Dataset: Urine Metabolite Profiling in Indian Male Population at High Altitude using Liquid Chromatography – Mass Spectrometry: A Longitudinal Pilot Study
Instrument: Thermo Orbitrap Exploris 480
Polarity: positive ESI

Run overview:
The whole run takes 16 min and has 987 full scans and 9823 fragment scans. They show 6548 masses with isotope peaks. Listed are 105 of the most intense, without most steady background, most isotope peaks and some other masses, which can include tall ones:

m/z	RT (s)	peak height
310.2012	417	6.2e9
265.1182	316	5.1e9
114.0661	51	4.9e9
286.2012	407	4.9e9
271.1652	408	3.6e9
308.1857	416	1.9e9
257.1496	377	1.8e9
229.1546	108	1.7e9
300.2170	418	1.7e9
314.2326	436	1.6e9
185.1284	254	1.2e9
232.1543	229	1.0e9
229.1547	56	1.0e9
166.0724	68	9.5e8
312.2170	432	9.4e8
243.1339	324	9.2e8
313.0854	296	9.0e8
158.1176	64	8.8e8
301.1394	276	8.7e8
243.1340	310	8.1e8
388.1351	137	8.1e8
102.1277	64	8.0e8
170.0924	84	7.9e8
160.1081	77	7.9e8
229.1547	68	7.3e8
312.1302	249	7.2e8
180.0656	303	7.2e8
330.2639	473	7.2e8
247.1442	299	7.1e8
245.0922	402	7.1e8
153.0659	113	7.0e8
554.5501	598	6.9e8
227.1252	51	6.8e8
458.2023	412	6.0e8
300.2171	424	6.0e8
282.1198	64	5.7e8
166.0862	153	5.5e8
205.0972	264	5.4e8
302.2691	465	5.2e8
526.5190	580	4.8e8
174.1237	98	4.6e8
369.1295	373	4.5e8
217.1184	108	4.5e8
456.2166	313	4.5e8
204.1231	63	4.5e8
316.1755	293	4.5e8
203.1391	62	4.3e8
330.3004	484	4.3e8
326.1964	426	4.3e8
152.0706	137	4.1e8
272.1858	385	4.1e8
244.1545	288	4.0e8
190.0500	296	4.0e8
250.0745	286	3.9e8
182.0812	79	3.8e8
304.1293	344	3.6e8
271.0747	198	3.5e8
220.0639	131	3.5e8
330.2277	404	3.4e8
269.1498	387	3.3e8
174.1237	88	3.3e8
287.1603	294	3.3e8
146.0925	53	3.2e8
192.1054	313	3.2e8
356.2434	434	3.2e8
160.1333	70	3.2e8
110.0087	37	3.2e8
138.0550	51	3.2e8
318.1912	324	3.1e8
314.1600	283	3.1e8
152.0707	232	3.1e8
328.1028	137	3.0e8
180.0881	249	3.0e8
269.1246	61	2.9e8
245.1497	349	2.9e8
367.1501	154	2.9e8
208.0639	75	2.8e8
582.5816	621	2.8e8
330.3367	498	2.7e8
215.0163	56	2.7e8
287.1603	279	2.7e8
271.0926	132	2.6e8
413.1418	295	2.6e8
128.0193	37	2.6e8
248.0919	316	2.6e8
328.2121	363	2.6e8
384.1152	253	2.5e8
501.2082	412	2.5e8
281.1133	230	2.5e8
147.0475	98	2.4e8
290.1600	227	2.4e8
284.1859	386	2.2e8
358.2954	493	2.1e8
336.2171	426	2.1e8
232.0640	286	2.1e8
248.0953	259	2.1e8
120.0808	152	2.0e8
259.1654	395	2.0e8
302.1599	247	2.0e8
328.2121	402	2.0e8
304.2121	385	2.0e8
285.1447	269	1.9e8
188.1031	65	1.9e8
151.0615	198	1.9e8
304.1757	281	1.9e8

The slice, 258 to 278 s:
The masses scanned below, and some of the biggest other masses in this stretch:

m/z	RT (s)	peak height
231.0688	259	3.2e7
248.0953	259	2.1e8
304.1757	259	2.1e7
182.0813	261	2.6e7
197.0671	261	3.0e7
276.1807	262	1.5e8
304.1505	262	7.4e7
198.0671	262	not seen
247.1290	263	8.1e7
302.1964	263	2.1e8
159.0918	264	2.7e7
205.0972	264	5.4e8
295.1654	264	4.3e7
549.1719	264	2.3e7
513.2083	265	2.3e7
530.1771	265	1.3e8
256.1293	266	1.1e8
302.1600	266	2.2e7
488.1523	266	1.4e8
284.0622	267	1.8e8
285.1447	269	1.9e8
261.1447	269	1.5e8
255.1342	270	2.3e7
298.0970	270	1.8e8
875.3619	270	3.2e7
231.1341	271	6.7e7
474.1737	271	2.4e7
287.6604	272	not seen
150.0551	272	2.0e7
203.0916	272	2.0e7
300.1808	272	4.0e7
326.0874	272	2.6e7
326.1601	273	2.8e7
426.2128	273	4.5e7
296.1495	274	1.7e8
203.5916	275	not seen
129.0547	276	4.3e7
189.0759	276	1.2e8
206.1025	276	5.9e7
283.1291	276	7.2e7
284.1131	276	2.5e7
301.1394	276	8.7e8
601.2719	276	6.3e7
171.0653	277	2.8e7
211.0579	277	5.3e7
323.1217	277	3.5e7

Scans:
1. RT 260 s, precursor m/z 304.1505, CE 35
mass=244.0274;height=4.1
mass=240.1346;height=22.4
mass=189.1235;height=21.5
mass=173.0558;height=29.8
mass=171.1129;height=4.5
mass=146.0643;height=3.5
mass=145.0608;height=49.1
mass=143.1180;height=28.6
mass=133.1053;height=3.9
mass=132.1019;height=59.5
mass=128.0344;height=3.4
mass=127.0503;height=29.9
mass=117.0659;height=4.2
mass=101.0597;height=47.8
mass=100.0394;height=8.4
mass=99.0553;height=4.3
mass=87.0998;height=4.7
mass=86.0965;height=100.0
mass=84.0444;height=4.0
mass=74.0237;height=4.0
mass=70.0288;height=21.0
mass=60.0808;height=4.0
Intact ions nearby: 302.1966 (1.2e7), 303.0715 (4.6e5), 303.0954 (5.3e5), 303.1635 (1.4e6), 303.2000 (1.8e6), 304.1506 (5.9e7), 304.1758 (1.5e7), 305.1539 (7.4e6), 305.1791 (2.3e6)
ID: Likely formula C12H21N3O6 ([M+H]+, ion C12H22N3O6+). Estimated probability 0.97. Class: Polypeptides.
Peak formulas, by exact mass: m/z 70.0288 C3H4NO+ | m/z 74.0237 C2H4NO2+ | m/z 86.0965 C5H12N+ | m/z 99.0553 C4H7N2O+ | m/z 100.0394 C4H6NO2+ | m/z 101.0597 C5H9O2+ | m/z 117.0659 C4H9N2O2+ | m/z 127.0503 C5H7N2O2+ | m/z 132.1019 C6H14NO2+ | m/z 143.1180 C7H15N2O+ | m/z 145.0608 C5H9N2O3+ | m/z 171.1129 C8H15N2O2+ | m/z 173.0558 C6H9N2O4+ | m/z 189.1235 C8H17N2O3+ | m/z 240.1346 C11H18N3O3+ (loss of CH2O2 + H2O)
Chance of each structure for C12H21N3O6 [M+H]+: Asp-Gly-Leu, CC(C)CC(NC(=O)CNC(=O)C(N)CC(=O)O)C(=O)O 16% | Asp-Gly-Ile, CCC(C)C(NC(=O)CNC(=O)C(N)CC(=O)O)C(=O)O 9% | other 75%

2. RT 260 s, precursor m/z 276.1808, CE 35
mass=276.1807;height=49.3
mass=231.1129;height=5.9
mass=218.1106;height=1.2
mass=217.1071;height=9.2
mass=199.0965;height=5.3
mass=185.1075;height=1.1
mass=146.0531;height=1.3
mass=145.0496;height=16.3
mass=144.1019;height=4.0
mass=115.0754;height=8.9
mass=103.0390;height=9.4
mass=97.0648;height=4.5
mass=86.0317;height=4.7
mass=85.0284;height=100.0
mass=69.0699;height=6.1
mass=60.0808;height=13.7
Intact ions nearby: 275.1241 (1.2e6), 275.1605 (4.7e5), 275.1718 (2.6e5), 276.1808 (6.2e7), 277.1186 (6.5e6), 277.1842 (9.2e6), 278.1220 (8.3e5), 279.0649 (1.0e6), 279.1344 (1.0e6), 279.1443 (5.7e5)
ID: Level 3: CAR 6:0;O | C13H25NO5 | [M+H]+.
Peak formulas, by exact mass: m/z 60.0808 C3H10N+ | m/z 69.0699 C5H9+ | m/z 85.0284 C4H5O2+ | m/z 97.0648 C6H9O+ | m/z 103.0390 C4H7O3+ | m/z 115.0754 C6H11O2+ | m/z 145.0496 C6H9O4+ | m/z 199.0965 C10H15O4+ | m/z 217.1071 C10H17O5+ (loss of C3H9N) | m/z 276.1807 precursor

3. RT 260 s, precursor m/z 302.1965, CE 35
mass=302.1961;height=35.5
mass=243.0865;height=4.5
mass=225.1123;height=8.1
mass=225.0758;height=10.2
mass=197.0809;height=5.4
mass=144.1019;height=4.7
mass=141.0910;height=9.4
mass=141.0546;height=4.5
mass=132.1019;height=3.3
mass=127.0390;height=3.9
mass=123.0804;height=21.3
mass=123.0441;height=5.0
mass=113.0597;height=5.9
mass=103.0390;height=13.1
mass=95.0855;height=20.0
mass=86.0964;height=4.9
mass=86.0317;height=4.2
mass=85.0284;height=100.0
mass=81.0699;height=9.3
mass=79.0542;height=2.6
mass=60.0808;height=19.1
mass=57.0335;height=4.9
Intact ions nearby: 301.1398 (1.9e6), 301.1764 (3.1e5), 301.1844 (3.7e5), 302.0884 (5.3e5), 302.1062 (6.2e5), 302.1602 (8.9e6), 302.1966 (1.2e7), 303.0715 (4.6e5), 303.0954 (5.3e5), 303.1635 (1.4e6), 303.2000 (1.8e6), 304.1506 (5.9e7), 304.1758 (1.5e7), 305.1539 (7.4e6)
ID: Lipid: CAR 8:1;O (C15H27NO5, [M+H]+).
Peak formulas, by exact mass: m/z 57.0335 C3H5O+ | m/z 60.0808 C3H10N+ | m/z 81.0699 C6H9+ | m/z 85.0284 C4H5O2+ | m/z 86.0964 C5H12N+ | m/z 95.0855 C7H11+ | m/z 103.0390 C4H7O3+ | m/z 113.0597 C6H9O2+ | m/z 123.0441 C7H7O2+ | m/z 123.0804 C8H11O+ | m/z 141.0546 C7H9O3+ | m/z 141.0910 C8H13O2+ | m/z 144.1019 C7H14NO2+ | m/z 225.1123 C12H17O4+ | m/z 302.1961 precursor

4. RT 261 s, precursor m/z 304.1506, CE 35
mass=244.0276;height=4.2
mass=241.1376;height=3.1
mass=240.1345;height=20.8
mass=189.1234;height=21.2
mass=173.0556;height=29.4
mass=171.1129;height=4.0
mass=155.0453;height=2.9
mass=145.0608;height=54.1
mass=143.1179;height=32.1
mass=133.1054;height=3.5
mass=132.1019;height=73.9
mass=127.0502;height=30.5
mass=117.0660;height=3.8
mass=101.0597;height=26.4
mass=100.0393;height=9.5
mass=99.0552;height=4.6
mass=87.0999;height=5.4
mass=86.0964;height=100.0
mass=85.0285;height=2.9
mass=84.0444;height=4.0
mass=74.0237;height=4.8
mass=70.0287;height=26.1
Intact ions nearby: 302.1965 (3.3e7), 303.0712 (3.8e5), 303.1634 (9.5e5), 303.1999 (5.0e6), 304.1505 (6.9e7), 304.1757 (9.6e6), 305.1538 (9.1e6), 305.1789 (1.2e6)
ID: Likely formula C12H21N3O6 ([M+H]+, ion C12H22N3O6+). Estimated probability 0.97. Class: Polypeptides.
Peak formulas, by exact mass: m/z 70.0287 C3H4NO+ | m/z 74.0237 C2H4NO2+ | m/z 84.0444 C4H6NO+ | m/z 86.0964 C5H12N+ | m/z 99.0552 C4H7N2O+ | m/z 100.0393 C4H6NO2+ | m/z 101.0597 C5H9O2+ | m/z 127.0502 C5H7N2O2+ | m/z 132.1019 C6H14NO2+ | m/z 143.1179 C7H15N2O+ | m/z 145.0608 C5H9N2O3+ | m/z 171.1129 C8H15N2O2+ | m/z 173.0556 C6H9N2O4+ | m/z 189.1234 C8H17N2O3+ | m/z 240.1345 C11H18N3O3+ (loss of CH2O2 + H2O)
Chance of each structure for C12H21N3O6 [M+H]+: Asp-Gly-Leu, CC(C)CC(NC(=O)CNC(=O)C(N)CC(=O)O)C(=O)O 16% | Asp-Gly-Ile, CCC(C)C(NC(=O)CNC(=O)C(N)CC(=O)O)C(=O)O 9% | other 75%

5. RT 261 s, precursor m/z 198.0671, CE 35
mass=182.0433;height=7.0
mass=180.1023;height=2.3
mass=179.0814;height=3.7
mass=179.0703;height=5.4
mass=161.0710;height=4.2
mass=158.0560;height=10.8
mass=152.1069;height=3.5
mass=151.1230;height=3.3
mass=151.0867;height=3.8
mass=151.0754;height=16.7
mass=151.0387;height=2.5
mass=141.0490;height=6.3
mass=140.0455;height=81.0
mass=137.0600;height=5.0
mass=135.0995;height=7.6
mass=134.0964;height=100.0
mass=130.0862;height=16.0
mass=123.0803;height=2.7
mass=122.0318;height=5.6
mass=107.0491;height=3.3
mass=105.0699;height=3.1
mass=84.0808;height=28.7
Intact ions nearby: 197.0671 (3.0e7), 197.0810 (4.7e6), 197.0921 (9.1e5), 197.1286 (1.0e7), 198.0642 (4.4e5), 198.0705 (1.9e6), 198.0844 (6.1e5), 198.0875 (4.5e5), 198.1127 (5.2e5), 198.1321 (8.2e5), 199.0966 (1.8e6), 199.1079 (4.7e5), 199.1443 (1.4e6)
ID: Ion formula probably C9H10NO4+. What was isolated is the M+2 isotope of that ion. The spectrum may be mixed.

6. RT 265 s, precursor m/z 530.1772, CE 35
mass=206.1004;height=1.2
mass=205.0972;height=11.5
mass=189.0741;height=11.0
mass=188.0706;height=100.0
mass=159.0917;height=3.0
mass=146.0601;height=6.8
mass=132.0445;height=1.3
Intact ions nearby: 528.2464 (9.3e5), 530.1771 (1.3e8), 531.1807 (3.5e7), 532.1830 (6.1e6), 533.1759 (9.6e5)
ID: Ranked ion formulas (unconfirmed): C25H28N3O10+, score 0.64. The first would be C25H27N3O10 as [M+H]+. Under C25H28N3O10+: peaks explained: 205.0972 C11H13N2O2+, 188.0706 C11H10NO2+, 146.0601 C9H8NO+.

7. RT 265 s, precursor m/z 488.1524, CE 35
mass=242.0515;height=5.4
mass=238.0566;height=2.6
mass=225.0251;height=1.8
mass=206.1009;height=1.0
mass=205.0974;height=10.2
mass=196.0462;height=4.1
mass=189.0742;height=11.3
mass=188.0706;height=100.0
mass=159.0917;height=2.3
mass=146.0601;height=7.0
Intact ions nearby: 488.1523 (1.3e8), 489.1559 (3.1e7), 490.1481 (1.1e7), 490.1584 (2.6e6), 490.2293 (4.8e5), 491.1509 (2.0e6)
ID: Ranked ion formulas (unconfirmed): C20H30N3O7S2+, score 0.17.

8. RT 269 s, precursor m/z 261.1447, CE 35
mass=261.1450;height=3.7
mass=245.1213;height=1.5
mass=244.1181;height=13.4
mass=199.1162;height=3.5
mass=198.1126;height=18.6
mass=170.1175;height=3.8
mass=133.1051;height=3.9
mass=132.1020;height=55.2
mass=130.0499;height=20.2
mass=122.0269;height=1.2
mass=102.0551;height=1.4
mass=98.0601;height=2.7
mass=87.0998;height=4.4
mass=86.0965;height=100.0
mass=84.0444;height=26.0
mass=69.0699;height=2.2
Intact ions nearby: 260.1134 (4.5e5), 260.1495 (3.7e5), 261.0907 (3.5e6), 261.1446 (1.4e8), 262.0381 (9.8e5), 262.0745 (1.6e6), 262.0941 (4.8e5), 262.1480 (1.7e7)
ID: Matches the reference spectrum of gamma-Glutamylleucine. Formula C11H20N2O5, ion [M+H]+, structure CC(C)CC(N=C(O)CCC(N)C(=O)O)C(=O)O. Stereochemistry is not determined. Compound class: Organic acids and derivatives > Carboxylic acids and derivatives.
Peak formulas, by exact mass: m/z 84.0444 C4H6NO+ | m/z 86.0965 C5H12N+ | m/z 102.0551 C4H8NO2+ | m/z 130.0499 C5H8NO3+ | m/z 132.1020 C6H14NO2+ | m/z 170.1175 C9H16NO2+ (loss of C2H5NO3) | m/z 198.1126 C10H16NO3+ (loss of CH5NO2) | m/z 244.1181 C11H18NO5+ (loss of NH3) | m/z 261.1450 precursor

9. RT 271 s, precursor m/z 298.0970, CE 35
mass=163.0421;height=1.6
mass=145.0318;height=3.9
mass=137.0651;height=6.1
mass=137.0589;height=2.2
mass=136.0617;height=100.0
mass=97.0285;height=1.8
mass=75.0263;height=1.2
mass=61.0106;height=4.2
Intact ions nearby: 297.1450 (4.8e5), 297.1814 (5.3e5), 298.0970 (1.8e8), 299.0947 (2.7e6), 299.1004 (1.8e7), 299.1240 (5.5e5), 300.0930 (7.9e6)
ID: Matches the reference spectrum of 5'-methylthioadenosine. Formula C11H15N5O3S, ion [M+H]+, structure n1cnc2c(ncn2C2OC(CSC)C(O)C2O)c1N. Compound class: Nucleosides, nucleotides, and analogues > 5-deoxyribonucleosides.
Peak formulas, by exact mass: m/z 61.0106 C2H5S+ | m/z 75.0263 C3H7S+ | m/z 97.0285 C5H5O2+ | m/z 136.0617 C5H6N5+ protonated adenine | m/z 137.0589 C8H9O2+ | m/z 145.0318 C6H9O2S+ | m/z 163.0421 C6H11O3S+ (*C1OC(CSC)C(O)C1O)

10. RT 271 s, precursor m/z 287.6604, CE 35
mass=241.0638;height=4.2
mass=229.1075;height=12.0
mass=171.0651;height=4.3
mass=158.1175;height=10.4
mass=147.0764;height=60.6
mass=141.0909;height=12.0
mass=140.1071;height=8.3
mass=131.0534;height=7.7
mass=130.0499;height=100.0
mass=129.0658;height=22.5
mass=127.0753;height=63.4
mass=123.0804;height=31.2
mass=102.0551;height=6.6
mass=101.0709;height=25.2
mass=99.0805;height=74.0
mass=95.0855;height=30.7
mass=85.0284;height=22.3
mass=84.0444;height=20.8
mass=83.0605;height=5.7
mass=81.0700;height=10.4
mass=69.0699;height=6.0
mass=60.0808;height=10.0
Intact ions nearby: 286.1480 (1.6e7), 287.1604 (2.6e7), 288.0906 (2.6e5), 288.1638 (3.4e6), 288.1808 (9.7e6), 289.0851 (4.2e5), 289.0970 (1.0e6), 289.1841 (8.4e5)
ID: Low-mass fragments fit 85.0284 C4H5O2+, 84.0444 C4H6NO+, 83.0605 C4H7N2+, 81.0700 C6H9+, 69.0699 C5H9+, 60.0808 C3H10N+. Often a marker: 85.0284 (the acylcarnitine marker), 84.0444 (glutamate or glutamine fragment); isomers are possible.

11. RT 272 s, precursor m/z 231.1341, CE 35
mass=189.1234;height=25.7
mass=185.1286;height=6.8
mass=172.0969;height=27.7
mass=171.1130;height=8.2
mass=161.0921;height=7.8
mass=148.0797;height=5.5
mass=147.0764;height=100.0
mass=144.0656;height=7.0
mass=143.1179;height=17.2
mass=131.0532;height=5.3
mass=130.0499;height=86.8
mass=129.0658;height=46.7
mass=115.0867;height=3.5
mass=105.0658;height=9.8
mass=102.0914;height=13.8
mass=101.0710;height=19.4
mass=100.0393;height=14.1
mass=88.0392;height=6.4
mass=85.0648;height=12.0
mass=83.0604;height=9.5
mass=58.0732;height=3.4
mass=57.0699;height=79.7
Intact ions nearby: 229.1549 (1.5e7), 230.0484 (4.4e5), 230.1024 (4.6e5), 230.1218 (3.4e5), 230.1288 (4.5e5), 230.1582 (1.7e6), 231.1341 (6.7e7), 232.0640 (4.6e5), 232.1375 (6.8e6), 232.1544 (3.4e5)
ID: [M+H]+ of C10H18N2O4; a weak lead is valerylglutamine, CCCCC(=O)NC(CCC(N)=O)C(=O)O or something close to it. Estimated probability 0.55. Class: Carboxylic acids and derivatives.
Peak formulas, by exact mass: m/z 57.0699 C4H9+ | m/z 83.0604 C4H7N2+ | m/z 85.0648 C5H9O+ | m/z 88.0392 C3H6NO2+ | m/z 100.0393 C4H6NO2+ | m/z 101.0710 C4H9N2O+ | m/z 102.0914 C5H12NO+ | m/z 105.0658 C3H9N2O2+ | m/z 129.0658 C5H9N2O2+ | m/z 130.0499 C5H8NO3+ | m/z 143.1179 C7H15N2O+ (loss of C3H4O3) | m/z 144.0656 C6H10NO3+ (loss of C4H9NO) | m/z 147.0764 C5H11N2O3+ (loss of C5H8O) | m/z 161.0921 C6H13N2O3+ (loss of C4H6O) | m/z 171.1130 C8H15N2O2+ (loss of C2H4O2) | m/z 172.0969 C8H14NO3+ (loss of C2H5NO) | m/z 185.1286 C9H17N2O2+ (loss of CH2O2) | m/z 189.1234 C8H17N2O3+ (loss of C2H2O)

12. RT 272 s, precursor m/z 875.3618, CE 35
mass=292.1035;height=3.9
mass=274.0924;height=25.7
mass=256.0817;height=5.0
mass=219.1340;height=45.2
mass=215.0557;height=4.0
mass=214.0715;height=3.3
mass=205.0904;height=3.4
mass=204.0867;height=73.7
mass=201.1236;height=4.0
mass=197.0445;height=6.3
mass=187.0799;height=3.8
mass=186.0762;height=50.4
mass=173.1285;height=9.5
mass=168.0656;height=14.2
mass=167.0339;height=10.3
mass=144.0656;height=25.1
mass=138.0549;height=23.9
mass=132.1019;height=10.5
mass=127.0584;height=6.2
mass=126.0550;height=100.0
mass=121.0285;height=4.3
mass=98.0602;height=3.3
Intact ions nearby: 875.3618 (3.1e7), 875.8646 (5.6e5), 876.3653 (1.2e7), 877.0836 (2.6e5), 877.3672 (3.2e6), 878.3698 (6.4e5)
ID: Ion formula probably C34H59N4O22+. Estimated probability 0.68.
Peak formulas, by exact mass: m/z 121.0285 C7H5O2+ | m/z 126.0550 C6H8NO2+ | m/z 132.1019 C6H14NO2+ | m/z 138.0549 C7H8NO2+ | m/z 144.0656 C6H10NO3+ | m/z 167.0339 C8H7O4+ | m/z 168.0656 C8H10NO3+ | m/z 173.1285 C8H17N2O2+ | m/z 186.0762 C8H12NO4+ | m/z 197.0445 C9H9O5+ | m/z 201.1236 C9H17N2O3+ | m/z 204.0867 C8H14NO5+ | m/z 219.1340 C9H19N2O4+ | m/z 256.0817 C11H14NO6+ | m/z 274.0924 C11H16NO7+

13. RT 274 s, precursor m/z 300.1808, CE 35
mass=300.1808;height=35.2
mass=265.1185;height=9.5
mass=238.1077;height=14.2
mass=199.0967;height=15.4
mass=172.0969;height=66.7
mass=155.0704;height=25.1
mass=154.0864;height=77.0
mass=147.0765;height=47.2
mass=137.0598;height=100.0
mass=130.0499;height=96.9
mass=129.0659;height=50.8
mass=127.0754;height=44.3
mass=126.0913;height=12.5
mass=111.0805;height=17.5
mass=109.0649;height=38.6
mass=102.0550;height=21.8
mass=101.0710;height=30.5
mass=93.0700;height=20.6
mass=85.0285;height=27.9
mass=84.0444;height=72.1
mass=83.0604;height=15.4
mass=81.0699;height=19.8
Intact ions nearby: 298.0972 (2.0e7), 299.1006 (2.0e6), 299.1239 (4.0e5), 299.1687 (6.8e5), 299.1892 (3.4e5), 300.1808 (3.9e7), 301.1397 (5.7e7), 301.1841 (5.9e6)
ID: Ion formula C15H26NO5+; adduct and structure open. Estimated probability 1.00. Class: Fatty Acyls.
Peak formulas, by exact mass: m/z 81.0699 C6H9+ | m/z 84.0444 C4H6NO+ | m/z 85.0285 C4H5O2+ | m/z 93.0700 C7H9+ | m/z 102.0550 C4H8NO2+ | m/z 109.0649 C7H9O+ | m/z 111.0805 C7H11O+ | m/z 126.0913 C7H12NO+ | m/z 127.0754 C7H11O2+ | m/z 130.0499 C5H8NO3+ | m/z 137.0598 C8H9O2+ | m/z 154.0864 C8H12NO2+ | m/z 155.0704 C8H11O3+ | m/z 172.0969 C8H14NO3+ | m/z 199.0967 C10H15O4+ | m/z 238.1077 C12H16NO4+ | m/z 300.1808 precursor

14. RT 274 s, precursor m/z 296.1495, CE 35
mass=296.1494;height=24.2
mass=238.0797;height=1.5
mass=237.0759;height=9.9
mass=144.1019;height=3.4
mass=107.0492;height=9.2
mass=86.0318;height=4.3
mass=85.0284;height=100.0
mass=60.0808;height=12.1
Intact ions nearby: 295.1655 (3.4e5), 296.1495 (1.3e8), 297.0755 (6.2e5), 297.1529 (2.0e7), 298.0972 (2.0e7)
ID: Ion formula C15H22NO5+; adduct and structure open. Estimated probability 1.00. Class: Fatty Acyls.
Peak formulas, by exact mass: m/z 60.0808 C3H10N+ | m/z 85.0284 C4H5O2+ | m/z 107.0492 C7H7O+ | m/z 237.0759 C12H13O5+ (loss of C3H9N) | m/z 296.1494 precursor

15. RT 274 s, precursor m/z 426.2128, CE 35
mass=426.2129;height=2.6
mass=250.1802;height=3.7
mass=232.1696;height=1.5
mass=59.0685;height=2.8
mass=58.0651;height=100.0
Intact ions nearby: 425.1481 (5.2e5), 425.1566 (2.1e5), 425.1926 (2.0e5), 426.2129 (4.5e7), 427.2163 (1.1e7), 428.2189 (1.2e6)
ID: [M+H]+ of C21H31NO8; a weak lead is O-Desmethyltramadol glucuronide, CN(C)CC1CCCCC1(O)c1cccc(OC2OC(C(=O)O)C(O)C(O)C2O)c1 or something close to it. Estimated probability 0.51. Class: Organooxygen compounds.
Peak formulas, by exact mass: m/z 58.0651 C3H8N+ | m/z 426.2129 precursor

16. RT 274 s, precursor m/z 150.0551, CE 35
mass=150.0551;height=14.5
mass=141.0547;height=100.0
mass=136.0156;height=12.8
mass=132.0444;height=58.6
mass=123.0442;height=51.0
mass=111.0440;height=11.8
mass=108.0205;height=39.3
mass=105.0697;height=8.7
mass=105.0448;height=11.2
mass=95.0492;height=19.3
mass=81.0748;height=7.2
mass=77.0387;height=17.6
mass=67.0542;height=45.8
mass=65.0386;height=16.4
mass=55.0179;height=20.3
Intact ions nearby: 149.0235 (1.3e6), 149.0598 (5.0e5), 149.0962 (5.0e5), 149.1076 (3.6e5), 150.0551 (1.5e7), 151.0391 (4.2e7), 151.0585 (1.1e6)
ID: Likely formula C8H7NO2 ([M+H]+, ion C8H8NO2+). Estimated probability 0.76.
Peak formulas, by exact mass: m/z 55.0179 C3H3O+ (loss of C5H5NO) | m/z 65.0386 C5H5+ (loss of C3H3NO2) | m/z 67.0542 C5H7+ (loss of C3HNO2) | m/z 77.0387 C6H5+ (loss of C2H3NO2) | m/z 95.0492 C6H7O+ (loss of C2HNO) | m/z 108.0205 C6H4O2+• | m/z 111.0440 C6H7O2+ (loss of C2HN) | m/z 123.0442 C7H7O2+ (loss of HCN) | m/z 132.0444 C8H6NO+ (loss of H2O) | m/z 150.0551 precursor

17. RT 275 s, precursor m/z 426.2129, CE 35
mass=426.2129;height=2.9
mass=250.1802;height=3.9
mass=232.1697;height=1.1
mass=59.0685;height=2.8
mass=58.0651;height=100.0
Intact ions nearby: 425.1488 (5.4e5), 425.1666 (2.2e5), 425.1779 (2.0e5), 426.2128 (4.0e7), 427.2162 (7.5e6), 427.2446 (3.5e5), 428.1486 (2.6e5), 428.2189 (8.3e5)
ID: [M+H]+ of C21H31NO8; a weak lead is O-Desmethyltramadol glucuronide, CN(C)CC1CCCCC1(O)c1cccc(OC2OC(C(=O)O)C(O)C(O)C2O)c1 or something close to it. Estimated probability 0.51. Class: Organooxygen compounds.
Peak formulas, by exact mass: m/z 58.0651 C3H8N+ | m/z 426.2129 precursor

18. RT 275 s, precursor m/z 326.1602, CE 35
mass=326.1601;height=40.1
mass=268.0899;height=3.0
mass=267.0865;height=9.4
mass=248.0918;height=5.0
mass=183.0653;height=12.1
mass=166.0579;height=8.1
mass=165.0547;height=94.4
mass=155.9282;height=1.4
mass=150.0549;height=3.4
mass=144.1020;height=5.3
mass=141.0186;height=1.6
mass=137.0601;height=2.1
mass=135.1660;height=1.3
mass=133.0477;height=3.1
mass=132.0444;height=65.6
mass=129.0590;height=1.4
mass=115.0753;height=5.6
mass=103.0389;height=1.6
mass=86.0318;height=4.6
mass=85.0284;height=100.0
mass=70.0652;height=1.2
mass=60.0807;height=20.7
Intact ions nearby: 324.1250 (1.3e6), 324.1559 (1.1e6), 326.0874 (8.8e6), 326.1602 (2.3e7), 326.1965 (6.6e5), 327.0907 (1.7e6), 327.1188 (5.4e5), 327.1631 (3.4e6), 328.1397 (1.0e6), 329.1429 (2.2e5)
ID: Likely formula C16H23NO6 ([M+H]+, ion C16H24NO6+). Estimated probability 0.73.
Peak formulas, by exact mass: m/z 60.0807 C3H10N+ | m/z 85.0284 C4H5O2+ | m/z 115.0753 C6H11O2+ | m/z 132.0444 C8H6NO+ | m/z 144.1020 C7H14NO2+ | m/z 165.0547 C9H9O3+ | m/z 183.0653 C9H11O4+ | m/z 248.0918 C13H14NO4+ | m/z 267.0865 C13H15O6+ (loss of C3H9N) | m/z 326.1601 precursor
Chance of each structure for C16H23NO6 [M+H]+: C[N+](C)(C)CC(CC(=O)[O-])OC(=O)CCc1cc(O)cc(O)c1 (in silico) 13% | other 87%

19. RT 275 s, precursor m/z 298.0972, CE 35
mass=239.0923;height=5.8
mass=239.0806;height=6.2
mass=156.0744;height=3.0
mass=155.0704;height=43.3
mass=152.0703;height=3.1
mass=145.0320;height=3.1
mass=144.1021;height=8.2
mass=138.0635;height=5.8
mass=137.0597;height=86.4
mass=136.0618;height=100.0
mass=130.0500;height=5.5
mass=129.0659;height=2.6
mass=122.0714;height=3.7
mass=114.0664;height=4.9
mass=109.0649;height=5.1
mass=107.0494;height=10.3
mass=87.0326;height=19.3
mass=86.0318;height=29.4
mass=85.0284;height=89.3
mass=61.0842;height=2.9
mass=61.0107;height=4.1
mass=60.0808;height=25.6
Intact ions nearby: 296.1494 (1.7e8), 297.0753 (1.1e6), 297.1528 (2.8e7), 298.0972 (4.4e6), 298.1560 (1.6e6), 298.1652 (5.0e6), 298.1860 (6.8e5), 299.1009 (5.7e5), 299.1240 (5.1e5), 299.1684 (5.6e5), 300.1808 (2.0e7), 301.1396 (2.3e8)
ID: [M+H]+ of C11H15N5O3S; a weak lead is 5'-methylthioadenosine, CSCC1OC(n2cnc3c(N)ncnc32)C(O)C1O or something close to it. Estimated probability 0.56. The spectrum may be mixed.
Peak formulas, by exact mass: m/z 60.0808 C3H10N+ | m/z 61.0107 C2H5S+ | m/z 85.0284 C4H5O2+ | m/z 107.0494 C7H7O+ | m/z 109.0649 C7H9O+ | m/z 114.0664 C4H8N3O+ | m/z 130.0500 C5H8NO3+ | m/z 136.0618 C5H6N5+ | m/z 137.0597 C8H9O2+ | m/z 144.1021 C7H14NO2+ | m/z 155.0704 C8H11O3+
Chance of each structure for C11H15N5O3S [M+H]+: 5'-methylthioadenosine, CSCC1OC(n2cnc3c(N)ncnc32)C(O)C1O 28% | other 72%

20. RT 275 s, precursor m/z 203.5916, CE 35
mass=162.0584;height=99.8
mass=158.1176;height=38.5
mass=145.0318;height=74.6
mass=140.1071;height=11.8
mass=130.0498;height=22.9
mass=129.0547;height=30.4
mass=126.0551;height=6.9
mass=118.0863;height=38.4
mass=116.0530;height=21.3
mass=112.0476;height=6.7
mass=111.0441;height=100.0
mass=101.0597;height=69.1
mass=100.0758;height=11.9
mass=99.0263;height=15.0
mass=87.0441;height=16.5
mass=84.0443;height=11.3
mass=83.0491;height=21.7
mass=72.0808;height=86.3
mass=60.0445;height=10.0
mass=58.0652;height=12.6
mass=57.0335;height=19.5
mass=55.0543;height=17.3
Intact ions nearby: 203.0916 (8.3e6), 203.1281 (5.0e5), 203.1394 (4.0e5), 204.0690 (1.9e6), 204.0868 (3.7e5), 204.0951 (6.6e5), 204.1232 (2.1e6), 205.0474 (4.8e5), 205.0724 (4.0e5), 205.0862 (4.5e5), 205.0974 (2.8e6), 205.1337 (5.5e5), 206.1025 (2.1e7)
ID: No annotation.

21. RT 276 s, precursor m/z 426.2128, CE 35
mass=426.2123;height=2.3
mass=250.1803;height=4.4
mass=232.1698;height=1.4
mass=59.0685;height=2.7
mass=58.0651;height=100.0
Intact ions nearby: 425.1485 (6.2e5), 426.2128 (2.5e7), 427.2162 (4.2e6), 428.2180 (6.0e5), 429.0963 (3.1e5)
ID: [M+H]+ of C21H31NO8; a weak lead is O-Desmethyltramadol glucuronide, CN(C)CC1CCCCC1(O)c1cccc(OC2OC(C(=O)O)C(O)C(O)C2O)c1 or something close to it. Estimated probability 0.51. Class: Organooxygen compounds.
Peak formulas, by exact mass: m/z 58.0651 C3H8N+ | m/z 250.1803 C15H24NO2+ | m/z 426.2123 precursor

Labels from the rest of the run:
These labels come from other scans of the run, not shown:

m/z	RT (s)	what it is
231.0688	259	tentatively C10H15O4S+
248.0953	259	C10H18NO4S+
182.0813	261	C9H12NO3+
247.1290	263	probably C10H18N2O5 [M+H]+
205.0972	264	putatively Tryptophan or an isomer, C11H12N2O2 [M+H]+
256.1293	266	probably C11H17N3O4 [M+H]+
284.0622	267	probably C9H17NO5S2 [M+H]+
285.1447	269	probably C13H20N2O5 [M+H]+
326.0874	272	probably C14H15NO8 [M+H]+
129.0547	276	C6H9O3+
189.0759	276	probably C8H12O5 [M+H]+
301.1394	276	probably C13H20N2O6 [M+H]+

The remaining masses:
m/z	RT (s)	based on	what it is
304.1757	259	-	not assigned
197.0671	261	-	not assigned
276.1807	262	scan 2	CAR 6:0;O, C13H25NO5 [M+H]+
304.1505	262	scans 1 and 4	probably C12H21N3O6 [M+H]+
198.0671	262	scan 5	perhaps an isotope peak of C9H10NO4+ (not in the survey scan, so doubtful)
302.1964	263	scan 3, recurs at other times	CAR 8:1;O, C15H27NO5 [M+H]+ (perhaps background, or a peak's tail)
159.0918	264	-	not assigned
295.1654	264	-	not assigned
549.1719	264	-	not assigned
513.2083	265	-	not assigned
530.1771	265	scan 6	not assigned
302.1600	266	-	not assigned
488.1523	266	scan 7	not assigned
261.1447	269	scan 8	putatively gamma-Glutamylleucine or an isomer, C11H20N2O5 [M+H]+
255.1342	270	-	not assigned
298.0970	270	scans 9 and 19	putatively 5'-methylthioadenosine, C11H15N5O3S [M+H]+
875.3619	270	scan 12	tentatively C34H59N4O22+
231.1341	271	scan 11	tentatively valerylglutamine or an isomer, C10H18N2O4 [M+H]+
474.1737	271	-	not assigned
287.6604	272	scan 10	not assigned
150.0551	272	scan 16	probably C8H7NO2 [M+H]+
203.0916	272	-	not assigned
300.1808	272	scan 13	C15H26NO5+
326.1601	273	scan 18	probably C16H23NO6 [M+H]+
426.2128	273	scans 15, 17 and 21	tentatively O-Desmethyltramadol glucuronide or an isomer, C21H31NO8 [M+H]+
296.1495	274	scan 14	C15H22NO5+
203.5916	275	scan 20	not assigned
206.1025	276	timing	probably [M+NH4]+ of the molecule that gives 189.0759 (C8H12O5)
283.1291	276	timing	probably [M+H-H2O]+ of the molecule that gives 301.1394 (C13H20N2O6)
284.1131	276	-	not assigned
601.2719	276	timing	probably [2M+H]+ of the molecule that gives 301.1394 (C13H20N2O6)
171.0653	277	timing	probably [M+H-H2O]+ of the molecule that gives 189.0759 (C8H12O5)
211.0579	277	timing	probably [M+Na]+ of the molecule that gives 189.0759 (C8H12O5)
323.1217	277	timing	probably [M+Na]+ of the molecule that gives 301.1394 (C13H20N2O6)

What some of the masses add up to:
- At 276 s, 4 masses probably come from one molecule, C13H20N2O6: 301.1394 [M+H]+, 323.1217 [M+Na]+, 283.1291 [M+H-H2O]+ and 601.2719 [2M+H]+.
- At 276 s, 4 masses probably come from one molecule, C8H12O5: 189.0759 [M+H]+, 211.0579 [M+Na]+, 206.1025 [M+NH4]+ and 171.0653 [M+H-H2O]+.